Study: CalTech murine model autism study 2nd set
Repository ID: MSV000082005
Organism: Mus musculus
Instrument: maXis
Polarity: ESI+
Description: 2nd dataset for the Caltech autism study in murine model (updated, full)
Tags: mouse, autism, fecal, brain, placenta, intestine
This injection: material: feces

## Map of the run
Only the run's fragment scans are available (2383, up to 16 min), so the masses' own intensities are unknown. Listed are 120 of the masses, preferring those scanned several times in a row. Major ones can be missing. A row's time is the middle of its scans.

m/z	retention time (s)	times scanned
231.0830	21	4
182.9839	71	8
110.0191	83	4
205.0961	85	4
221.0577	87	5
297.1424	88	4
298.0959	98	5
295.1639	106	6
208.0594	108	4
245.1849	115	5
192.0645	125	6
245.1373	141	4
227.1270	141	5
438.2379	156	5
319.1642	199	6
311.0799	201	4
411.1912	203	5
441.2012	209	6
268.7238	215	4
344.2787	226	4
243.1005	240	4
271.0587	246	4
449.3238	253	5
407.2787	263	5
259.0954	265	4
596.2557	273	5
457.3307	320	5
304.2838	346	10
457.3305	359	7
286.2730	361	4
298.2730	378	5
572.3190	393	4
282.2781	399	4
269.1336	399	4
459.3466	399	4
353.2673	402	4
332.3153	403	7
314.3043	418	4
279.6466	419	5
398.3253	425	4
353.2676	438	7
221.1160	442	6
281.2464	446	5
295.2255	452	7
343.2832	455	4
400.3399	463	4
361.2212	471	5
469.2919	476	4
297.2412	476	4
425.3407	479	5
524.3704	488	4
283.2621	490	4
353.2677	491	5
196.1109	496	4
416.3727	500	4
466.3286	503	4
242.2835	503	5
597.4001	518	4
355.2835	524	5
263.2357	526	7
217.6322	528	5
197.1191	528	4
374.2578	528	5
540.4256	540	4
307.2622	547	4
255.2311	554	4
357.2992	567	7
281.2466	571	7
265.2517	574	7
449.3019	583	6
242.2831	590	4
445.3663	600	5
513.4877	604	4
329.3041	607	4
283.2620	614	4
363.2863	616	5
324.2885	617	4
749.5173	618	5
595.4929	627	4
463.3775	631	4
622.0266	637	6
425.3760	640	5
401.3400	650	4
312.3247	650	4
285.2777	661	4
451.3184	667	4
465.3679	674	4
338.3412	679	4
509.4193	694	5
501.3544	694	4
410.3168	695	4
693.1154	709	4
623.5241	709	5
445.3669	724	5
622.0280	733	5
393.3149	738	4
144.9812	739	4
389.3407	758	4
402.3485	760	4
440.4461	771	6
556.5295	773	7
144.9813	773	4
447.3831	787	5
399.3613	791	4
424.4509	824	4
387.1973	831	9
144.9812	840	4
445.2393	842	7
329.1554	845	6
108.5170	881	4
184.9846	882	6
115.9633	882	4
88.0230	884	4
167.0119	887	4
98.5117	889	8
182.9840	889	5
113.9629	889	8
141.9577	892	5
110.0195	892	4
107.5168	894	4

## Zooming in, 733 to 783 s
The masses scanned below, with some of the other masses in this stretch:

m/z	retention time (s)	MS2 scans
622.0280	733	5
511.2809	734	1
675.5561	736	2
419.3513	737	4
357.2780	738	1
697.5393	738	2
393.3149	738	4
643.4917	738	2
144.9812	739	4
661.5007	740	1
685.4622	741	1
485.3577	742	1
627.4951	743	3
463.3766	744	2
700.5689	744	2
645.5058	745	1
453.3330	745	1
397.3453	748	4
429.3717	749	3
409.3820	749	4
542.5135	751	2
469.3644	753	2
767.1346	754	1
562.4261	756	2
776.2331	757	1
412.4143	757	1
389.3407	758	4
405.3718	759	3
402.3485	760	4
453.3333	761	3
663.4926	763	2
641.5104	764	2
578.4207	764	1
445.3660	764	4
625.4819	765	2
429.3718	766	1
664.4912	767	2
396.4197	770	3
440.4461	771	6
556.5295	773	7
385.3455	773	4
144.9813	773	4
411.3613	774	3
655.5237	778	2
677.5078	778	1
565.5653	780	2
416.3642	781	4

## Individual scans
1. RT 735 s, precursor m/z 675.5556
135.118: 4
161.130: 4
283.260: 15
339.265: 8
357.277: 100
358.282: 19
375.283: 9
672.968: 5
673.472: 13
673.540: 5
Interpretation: Ion C42H75O6+, likely [M+H]+ of C42H74O6; structure open. A better scan would help confirm this. Estimated probability 0.83.
Annotated peaks: 357.277: C24H37O2+; 339.265: C24H35O+; 283.260: C18H35O2+
Ranked candidates for C42H74O6 [M+H]+: 7% CCCCCCC(O)CCCCCCCCCCC(=O)OC1CCC2(C)C(CCC3C2CC(O)C2(C)C(C(C)CCC(=O)O)CCC32)C1 (in silico); 5% CCCCCCC(O)CCCCCCCCCCC(=O)OC1CCC2(C)C(C1)CC(O)C1C2CCC2(C)C(C(C)CCC(=O)O)CCC12 (in silico); 88% other

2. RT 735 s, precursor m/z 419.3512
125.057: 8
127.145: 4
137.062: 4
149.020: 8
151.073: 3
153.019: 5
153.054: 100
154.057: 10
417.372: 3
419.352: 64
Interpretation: Best ion formula, uncertain: C27H47O3+. A better scan would help confirm this. Estimated probability 0.80.
Annotated peaks: 419.352: C27H47O3+ (precursor); 153.054: C8H9O3+

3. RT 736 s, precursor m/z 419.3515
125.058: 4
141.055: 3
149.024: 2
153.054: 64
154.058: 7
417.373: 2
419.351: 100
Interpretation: Ion C27H47O3+, likely [M+H]+ of C27H46O3; structure open. Estimated probability 0.91.
Annotated peaks: 419.351: C27H47O3+ (precursor); 153.054: C8H9O3+; 141.055: C7H9O3+
Ranked candidates for C27H46O3 [M+H]+: 8% CCCCCCCCCCCCCCCCCCCCC1=CC(=O)C=C(OC)C1=O (in silico); 4% COc1c(O)cc(O)cc1CCC(C)CCCC(C)CCCC(C)CCC=C(C)C; 88% other

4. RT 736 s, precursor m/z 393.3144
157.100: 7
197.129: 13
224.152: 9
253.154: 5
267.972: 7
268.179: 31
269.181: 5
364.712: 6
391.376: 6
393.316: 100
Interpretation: Best ion formula, uncertain: C28H41O+. A better scan would help confirm this.

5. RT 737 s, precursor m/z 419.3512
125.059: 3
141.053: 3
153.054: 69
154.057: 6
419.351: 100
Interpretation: Ion C27H47O3+, likely [M+H]+ of C27H46O3; structure open. Estimated probability 0.91.
Annotated peaks: 419.351: C27H47O3+ (precursor); 153.054: C8H9O3+; 125.059: C7H9O2+
Ranked candidates for C27H46O3 [M+H]+: 8% CCCCCCCCCCCCCCCCCCCCC1=CC(=O)C=C(OC)C1=O (in silico); 4% COc1c(O)cc(O)cc1CCC(C)CCCC(C)CCCC(C)CCC=C(C)C; 88% other

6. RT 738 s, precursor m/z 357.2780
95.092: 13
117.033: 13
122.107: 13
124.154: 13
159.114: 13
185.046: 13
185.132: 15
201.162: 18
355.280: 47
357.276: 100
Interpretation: Best ion formula, uncertain: C24H37O2+. May be an in-source fragment.

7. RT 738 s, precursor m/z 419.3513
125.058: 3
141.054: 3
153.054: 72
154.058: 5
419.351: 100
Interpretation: Ion C27H47O3+, likely [M+H]+ of C27H46O3; structure open. Estimated probability 0.91.
Annotated peaks: 419.351: C27H47O3+ (precursor); 153.054: C8H9O3+; 141.054: C7H9O3+; 125.058: C7H9O2+
Ranked candidates for C27H46O3 [M+H]+: 8% CCCCCCCCCCCCCCCCCCCCC1=CC(=O)C=C(OC)C1=O (in silico); 4% COc1c(O)cc(O)cc1CCC(C)CCCC(C)CCCC(C)CCC=C(C)C; 88% other

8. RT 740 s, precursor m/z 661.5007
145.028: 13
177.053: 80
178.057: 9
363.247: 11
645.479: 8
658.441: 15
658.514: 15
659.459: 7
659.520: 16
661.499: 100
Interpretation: No confident formula. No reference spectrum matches.

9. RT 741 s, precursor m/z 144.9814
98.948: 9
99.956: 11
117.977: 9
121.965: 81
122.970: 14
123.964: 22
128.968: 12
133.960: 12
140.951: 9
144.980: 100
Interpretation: Likely inorganic or metal-containing ion. Estimated probability 0.80.

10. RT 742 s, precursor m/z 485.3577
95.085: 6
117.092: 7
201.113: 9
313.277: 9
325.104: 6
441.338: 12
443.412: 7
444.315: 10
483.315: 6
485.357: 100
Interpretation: The ion is C29H50NaO4+. Another ion of the same compound would help confirm this.

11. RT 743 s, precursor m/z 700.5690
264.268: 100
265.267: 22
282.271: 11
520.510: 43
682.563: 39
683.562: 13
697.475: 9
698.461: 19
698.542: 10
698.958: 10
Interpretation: [M+H]+ of HexCer 18:1;O2/16:0, C40H77NO8 (rule-based lipid annotation).
Annotated peaks: 682.563: C40H76NO7+ loss of H2O; 264.268: C18H34N+

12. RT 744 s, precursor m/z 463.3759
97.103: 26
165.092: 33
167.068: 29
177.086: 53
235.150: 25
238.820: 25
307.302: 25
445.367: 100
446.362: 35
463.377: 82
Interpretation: Best ion formula, uncertain: C29H51O4+.

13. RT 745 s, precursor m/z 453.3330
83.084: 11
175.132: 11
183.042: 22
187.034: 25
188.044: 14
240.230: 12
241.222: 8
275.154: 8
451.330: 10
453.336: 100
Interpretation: By mass alone: 83.084 C6H11+. No confident formula. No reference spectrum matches.

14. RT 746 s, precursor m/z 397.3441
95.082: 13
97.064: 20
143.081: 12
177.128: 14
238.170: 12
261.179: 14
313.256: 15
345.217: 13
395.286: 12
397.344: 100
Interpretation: Best ion formula, uncertain: C28H45O+.

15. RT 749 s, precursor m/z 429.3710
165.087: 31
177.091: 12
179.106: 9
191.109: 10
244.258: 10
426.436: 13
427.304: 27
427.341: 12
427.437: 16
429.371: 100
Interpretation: Best ion formula, uncertain: C29H49O2+.

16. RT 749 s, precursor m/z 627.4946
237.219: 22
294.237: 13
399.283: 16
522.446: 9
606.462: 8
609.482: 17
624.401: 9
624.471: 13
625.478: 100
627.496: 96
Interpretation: Losses from the precursor: H2O to 609.482. No confident formula. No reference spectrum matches.

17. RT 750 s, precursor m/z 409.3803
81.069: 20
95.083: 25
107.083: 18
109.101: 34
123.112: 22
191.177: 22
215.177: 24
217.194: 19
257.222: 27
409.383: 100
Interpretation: Best ion formula, uncertain: C30H49+. Some main peaks are unassigned, so the spectrum may be mixed.

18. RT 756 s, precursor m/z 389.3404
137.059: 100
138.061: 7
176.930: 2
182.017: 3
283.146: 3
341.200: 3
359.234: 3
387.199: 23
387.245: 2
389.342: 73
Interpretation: Best ion formula, uncertain: C26H45O2+. Estimated probability 0.66.
Annotated peaks: 389.342: C26H45O2+ (precursor); 137.059: C8H9O2+
Ranked candidates for C26H44O2 [M+H]+: 14% 1-(4-octadecoxyphenyl)ethanone, CCCCCCCCCCCCCCCCCCOc1ccc(C(C)=O)cc1; 9% octadecyl 4-methylbenzoate, CCCCCCCCCCCCCCCCCCOC(=O)c1ccc(C)cc1; 8% octadecyl 2-methylbenzoate, CCCCCCCCCCCCCCCCCCOC(=O)c1ccccc1C; 6% octadecyl 3-methylbenzoate, CCCCCCCCCCCCCCCCCCOC(=O)c1cccc(C)c1; 63% other

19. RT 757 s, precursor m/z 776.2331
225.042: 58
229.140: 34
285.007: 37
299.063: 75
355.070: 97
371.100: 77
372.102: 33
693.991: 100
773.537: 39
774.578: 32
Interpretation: Likely siloxane background ion. A better scan would help confirm this. Estimated probability 0.89.

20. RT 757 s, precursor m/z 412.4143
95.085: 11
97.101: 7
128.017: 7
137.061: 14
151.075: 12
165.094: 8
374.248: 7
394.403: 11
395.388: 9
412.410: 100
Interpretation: Losses from the precursor: NH3 to 395.388, H2O to 394.403. By mass alone: 97.101 C7H13+, 95.085 C7H11+. No confident formula. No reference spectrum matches.

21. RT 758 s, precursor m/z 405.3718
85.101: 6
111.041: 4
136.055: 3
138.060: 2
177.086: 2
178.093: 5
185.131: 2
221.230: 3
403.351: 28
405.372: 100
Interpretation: Best ion formula, uncertain: C27H49O2+.

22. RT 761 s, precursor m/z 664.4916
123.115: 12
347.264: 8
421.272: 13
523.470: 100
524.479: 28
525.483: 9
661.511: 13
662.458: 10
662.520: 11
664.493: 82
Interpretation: Level 3: PE 30:0 | C35H70NO8P | [M+H]+.
Annotated peaks: 664.493: C35H71NO8P+ (precursor); 523.470: C33H63O4+ loss of C2H8NO4P

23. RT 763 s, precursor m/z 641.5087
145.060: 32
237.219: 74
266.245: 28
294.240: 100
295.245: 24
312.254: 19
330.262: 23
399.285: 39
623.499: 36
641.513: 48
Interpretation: Ion C36H69N2O7+, likely [M+H]+ of C36H68N2O7; structure open. Estimated probability 0.98.
Annotated peaks: 641.513: C36H69N2O7+ (precursor); 623.499: C36H67N2O6+ loss of H2O; 399.285: C21H39N2O5+; 330.262: C18H36NO4+; 312.254: C18H34NO3+; 294.240: C18H32NO2+; 266.245: C17H32NO+; 237.219: C16H29O+; 145.060: C5H9N2O3+
Ranked candidates for C36H68N2O7 [M+H]+: 14% Topostin D (D640), CCCCCCCCCCCCCC(CC(=O)NCC(=O)NC(CO)C(=O)O)OC(=O)CCCCCCCCCCCC(C)C; 14% CC(C)CCCCCCCCCCCC(=O)OC(CCCCCCCCCCC(C)C)CC(=O)NCC(=O)NC(CO)C(=O)O; 4% NAGlySer 15:0/16:0, CCCCCCCCCCCCCCC(=O)OC(CCCCCCCC)CCCCCCC(=O)NCC(=O)NC(CO)C(=O)O; 68% other

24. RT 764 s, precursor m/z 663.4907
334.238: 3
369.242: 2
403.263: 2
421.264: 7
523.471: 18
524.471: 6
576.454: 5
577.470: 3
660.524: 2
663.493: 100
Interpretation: Comes out with scan 23, and together they fit one molecule, C36H68N2O7, as [M+H]+ there and [M+Na]+ here. Going by this scan only: Best ion formula, uncertain: C36H72O8P+. A better scan would help confirm this.

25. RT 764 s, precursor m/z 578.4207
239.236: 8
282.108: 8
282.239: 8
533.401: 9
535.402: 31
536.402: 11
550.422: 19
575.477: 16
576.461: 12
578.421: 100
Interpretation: Losses from the precursor: CH3NO to 533.401. No confident formula. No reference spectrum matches.

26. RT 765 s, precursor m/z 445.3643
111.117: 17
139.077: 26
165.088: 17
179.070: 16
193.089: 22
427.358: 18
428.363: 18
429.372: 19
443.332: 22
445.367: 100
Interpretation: The ion is C29H49O3+. A better scan would help confirm this.

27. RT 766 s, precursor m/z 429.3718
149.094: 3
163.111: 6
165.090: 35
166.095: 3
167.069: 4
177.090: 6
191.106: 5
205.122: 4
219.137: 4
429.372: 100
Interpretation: The ion is C29H49O2+. Estimated probability 0.99. Likely class: Prenol lipids.
Annotated peaks: 429.372: C29H49O2+ (precursor); 219.137: C14H19O2+; 205.122: C13H17O2+; 191.106: C12H15O2+; 177.090: C11H13O2+; 165.090: C10H13O2+; 163.111: C11H15O+

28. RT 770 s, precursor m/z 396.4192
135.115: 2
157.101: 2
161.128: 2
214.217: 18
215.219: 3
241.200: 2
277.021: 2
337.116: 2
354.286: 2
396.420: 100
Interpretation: [M+H]+ of C26H53NO; probably N-tridecyltridecanamide, CCCCCCCCCCCCCNC(=O)CCCCCCCCCCCC or a near isomer. Estimated probability 0.71.
Annotated peaks: 396.420: C26H54NO+ (precursor); 214.217: C13H28NO+ loss of C13H26

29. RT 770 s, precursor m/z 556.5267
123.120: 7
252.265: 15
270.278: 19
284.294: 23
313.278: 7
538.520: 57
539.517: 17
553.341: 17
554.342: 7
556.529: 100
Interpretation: Tentatively the lipid Cer 34:0;O3 (C34H69NO4, [M+H]+).

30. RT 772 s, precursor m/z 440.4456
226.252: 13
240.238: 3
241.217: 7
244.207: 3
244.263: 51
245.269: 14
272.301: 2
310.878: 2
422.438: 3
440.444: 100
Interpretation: Best ion formula, uncertain: C28H58NO2+. A better scan would help confirm this. Estimated probability 0.82.
Annotated peaks: 440.444: C28H58NO2+ (precursor); 244.263: C15H34NO+ loss of C13H24O; 226.252: C15H32N+

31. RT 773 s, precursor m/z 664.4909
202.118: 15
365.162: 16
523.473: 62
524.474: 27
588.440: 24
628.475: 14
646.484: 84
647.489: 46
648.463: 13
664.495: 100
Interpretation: Lipid: PE 30:0 (C35H70NO8P, [M+H]+). Sum composition; the individual chains are not resolved.
Annotated peaks: 664.495: C35H71NO8P+ (precursor); 523.473: C33H63O4+ loss of C2H8NO4P

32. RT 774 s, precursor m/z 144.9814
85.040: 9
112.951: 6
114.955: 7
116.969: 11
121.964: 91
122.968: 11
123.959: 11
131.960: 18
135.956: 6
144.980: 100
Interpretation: Likely inorganic or metal-containing ion. Estimated probability 0.80.

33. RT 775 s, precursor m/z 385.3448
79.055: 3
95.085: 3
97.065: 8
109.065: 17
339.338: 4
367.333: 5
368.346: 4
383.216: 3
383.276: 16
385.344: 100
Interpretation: Best ion formula, uncertain: C27H45O+.

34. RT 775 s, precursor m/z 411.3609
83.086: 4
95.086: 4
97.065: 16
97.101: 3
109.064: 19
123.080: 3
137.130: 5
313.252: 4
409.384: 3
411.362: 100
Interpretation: The ion is C29H47O+. Estimated probability 0.90. Likely class: Steroids and steroid derivatives.
Annotated peaks: 411.362: C29H47O+ (precursor); 313.252: C22H33O+ loss of C7H14; 123.080: C8H11O+; 109.064: C7H9O+; 97.101: C7H13+; 97.065: C6H9O+; 95.086: C7H11+
Ranked candidates for C29H46O [M+H]+: 14% Stigmasta-4,22-dien-3-one, CCC(C=CC(C)C1CCC2C3CCC4=CC(=O)CCC4(C)C3CCC12C)C(C)C; 12% C=C(CCC(C)C1CCC2C3CCC4=CC(=O)CCC4(C)C3CCC12C)C(C)(C)C; 7% CC(C)=C(C)CCC(C)C1CCC2C3C(C)CC4=CC(=O)CCC4(C)C3CCC12C; 6% C=C(C)C(C)(C)CCC(C)C1CCC2C3CCC4=CC(=O)CCC4(C)C3CCC12C; 61% other

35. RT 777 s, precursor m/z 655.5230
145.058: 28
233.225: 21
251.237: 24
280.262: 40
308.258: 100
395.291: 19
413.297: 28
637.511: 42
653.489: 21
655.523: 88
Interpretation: Ion C37H71N2O7+, likely [M+H]+ of C37H70N2O7; structure open. Estimated probability 0.95.
Annotated peaks: 655.523: C37H71N2O7+ (precursor); 637.511: C37H69N2O6+ loss of H2O; 413.297: C22H41N2O5+; 395.291: C22H39N2O4+; 308.258: C19H34NO2+; 280.262: C18H34NO+; 251.237: C17H31O+; 233.225: C17H29+

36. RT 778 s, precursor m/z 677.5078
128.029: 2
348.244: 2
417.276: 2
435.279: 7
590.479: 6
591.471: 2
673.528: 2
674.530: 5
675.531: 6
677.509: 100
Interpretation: Comes out with scan 35, and the two masses fit one molecule, C37H70N2O7, as [M+H]+ there and [M+Na]+ here. That would make the ion C37H70N2NaO7+.

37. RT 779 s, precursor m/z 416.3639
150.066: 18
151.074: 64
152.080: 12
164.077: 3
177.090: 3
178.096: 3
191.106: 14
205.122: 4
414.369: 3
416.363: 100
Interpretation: Ranked ion formulas (unconfirmed): C24H51NO2P+, score 0.11. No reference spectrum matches.

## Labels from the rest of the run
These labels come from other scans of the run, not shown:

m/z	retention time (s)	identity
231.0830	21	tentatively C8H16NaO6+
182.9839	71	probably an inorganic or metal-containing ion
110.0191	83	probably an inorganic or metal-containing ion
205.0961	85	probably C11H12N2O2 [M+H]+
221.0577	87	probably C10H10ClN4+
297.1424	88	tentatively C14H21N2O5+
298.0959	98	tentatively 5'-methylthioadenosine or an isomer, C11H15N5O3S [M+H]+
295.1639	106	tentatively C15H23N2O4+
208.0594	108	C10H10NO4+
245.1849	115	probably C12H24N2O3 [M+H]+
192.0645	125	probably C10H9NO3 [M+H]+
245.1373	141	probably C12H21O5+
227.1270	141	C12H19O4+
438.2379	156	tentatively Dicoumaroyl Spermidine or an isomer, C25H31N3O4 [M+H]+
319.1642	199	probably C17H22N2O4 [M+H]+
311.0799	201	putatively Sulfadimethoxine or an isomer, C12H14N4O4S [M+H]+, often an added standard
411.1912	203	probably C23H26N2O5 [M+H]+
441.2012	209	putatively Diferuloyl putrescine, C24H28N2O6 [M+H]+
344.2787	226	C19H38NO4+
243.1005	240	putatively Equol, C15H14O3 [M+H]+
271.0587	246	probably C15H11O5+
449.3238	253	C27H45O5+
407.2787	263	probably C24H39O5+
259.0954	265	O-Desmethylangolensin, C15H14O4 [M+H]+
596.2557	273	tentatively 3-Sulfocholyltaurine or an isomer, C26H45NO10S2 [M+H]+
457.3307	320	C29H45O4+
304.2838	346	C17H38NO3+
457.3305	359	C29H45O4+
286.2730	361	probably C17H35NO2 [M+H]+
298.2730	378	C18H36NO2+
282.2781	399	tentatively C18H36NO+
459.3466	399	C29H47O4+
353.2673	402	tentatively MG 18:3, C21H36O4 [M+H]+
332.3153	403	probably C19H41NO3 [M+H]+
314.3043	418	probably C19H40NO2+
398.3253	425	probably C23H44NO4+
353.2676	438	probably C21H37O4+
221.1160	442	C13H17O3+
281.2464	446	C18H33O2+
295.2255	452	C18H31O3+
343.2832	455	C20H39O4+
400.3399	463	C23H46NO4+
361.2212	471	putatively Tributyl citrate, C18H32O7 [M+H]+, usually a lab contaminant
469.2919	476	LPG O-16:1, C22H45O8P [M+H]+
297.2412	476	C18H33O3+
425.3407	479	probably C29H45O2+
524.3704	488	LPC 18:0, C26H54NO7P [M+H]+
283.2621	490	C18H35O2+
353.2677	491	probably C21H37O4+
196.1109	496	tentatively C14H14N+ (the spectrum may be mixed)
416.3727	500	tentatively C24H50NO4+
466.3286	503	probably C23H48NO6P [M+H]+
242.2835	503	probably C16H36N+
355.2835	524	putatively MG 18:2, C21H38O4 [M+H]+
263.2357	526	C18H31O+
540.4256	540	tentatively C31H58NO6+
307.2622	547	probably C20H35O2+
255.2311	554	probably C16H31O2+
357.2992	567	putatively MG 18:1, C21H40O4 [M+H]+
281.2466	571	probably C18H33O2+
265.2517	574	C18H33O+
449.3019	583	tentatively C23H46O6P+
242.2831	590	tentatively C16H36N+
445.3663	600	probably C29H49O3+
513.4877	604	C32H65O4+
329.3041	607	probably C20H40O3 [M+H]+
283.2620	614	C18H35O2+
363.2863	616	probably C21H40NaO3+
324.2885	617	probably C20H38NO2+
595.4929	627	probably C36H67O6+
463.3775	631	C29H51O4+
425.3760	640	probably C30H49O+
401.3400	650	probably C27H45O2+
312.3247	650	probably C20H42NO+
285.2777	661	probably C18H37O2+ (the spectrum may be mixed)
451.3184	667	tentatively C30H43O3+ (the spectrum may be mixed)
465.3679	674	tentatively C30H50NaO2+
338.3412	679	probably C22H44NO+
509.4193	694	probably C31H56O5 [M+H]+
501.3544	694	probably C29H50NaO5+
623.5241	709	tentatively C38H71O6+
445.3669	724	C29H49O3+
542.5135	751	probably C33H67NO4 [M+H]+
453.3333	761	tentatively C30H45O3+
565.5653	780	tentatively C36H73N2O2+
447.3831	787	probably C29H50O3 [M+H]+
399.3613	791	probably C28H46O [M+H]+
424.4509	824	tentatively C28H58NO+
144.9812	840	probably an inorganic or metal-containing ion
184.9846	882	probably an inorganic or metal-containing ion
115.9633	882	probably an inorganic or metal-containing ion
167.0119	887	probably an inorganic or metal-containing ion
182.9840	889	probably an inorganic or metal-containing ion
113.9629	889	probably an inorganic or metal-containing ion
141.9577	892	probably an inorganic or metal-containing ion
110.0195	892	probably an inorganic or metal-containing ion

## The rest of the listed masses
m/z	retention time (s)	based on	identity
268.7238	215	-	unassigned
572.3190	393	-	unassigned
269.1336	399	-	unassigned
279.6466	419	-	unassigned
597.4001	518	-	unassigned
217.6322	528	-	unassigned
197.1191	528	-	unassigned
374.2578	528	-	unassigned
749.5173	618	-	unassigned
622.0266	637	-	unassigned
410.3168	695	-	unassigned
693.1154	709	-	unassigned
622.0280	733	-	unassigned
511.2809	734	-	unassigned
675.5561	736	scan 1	probably C42H74O6 [M+H]+
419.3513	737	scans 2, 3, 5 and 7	probably C27H46O3 [M+H]+
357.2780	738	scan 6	tentatively C24H37O2+
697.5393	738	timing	probably [M+Na]+ of the molecule that gives 675.5561 (C42H74O6)
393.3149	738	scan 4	tentatively C28H41O+
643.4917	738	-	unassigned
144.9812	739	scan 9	probably an inorganic or metal-containing ion
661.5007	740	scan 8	unassigned
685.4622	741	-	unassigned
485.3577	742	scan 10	probably C29H50NaO4+
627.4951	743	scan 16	unassigned
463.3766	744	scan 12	tentatively C29H51O4+
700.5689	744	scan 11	HexCer 18:1;O2/16:0, C40H77NO8 [M+H]+
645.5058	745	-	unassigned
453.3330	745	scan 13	unassigned
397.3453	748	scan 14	tentatively C28H45O+
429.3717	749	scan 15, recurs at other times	tentatively C29H49O2+ (perhaps background, or a peak's tail)
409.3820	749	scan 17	tentatively C30H49+ (the spectrum may be mixed)
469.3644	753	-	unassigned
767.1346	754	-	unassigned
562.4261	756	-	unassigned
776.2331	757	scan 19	probably a siloxane background ion
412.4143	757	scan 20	unassigned
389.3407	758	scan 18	tentatively C26H45O2+
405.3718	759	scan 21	tentatively C27H49O2+
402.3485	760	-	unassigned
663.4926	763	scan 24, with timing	tentatively C36H72O8P+, though it may just be [M+Na]+ of the molecule that gives 641.5104 (C36H68N2O7)
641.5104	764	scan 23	probably C36H68N2O7 [M+H]+
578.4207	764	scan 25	unassigned
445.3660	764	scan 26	probably C29H49O3+
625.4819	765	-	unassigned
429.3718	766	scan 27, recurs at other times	C29H49O2+ (perhaps background, or a peak's tail)
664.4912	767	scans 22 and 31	PE 30:0, C35H70NO8P [M+H]+
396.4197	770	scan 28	likely N-tridecyltridecanamide or an isomer, C26H53NO [M+H]+
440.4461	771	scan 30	tentatively C28H58NO2+
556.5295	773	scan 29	tentatively Cer 34:0;O3, C34H69NO4 [M+H]+
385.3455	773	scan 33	tentatively C27H45O+
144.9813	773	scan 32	probably an inorganic or metal-containing ion
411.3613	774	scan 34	C29H47O+
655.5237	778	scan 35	probably C37H70N2O7 [M+H]+
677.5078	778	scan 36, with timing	probably [M+Na]+ of the molecule that gives 655.5237 (C37H70N2O7)
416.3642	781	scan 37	unassigned
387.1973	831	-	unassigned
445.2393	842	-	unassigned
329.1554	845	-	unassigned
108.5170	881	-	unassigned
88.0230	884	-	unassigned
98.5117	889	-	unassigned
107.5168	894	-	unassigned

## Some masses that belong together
- At 736 s, 2 masses probably come from one molecule, C42H74O6: 675.5561 [M+H]+ and 697.5393 [M+Na]+.
- At 778 s, 2 masses probably come from one molecule, C37H70N2O7: 655.5237 [M+H]+ and 677.5078 [M+Na]+.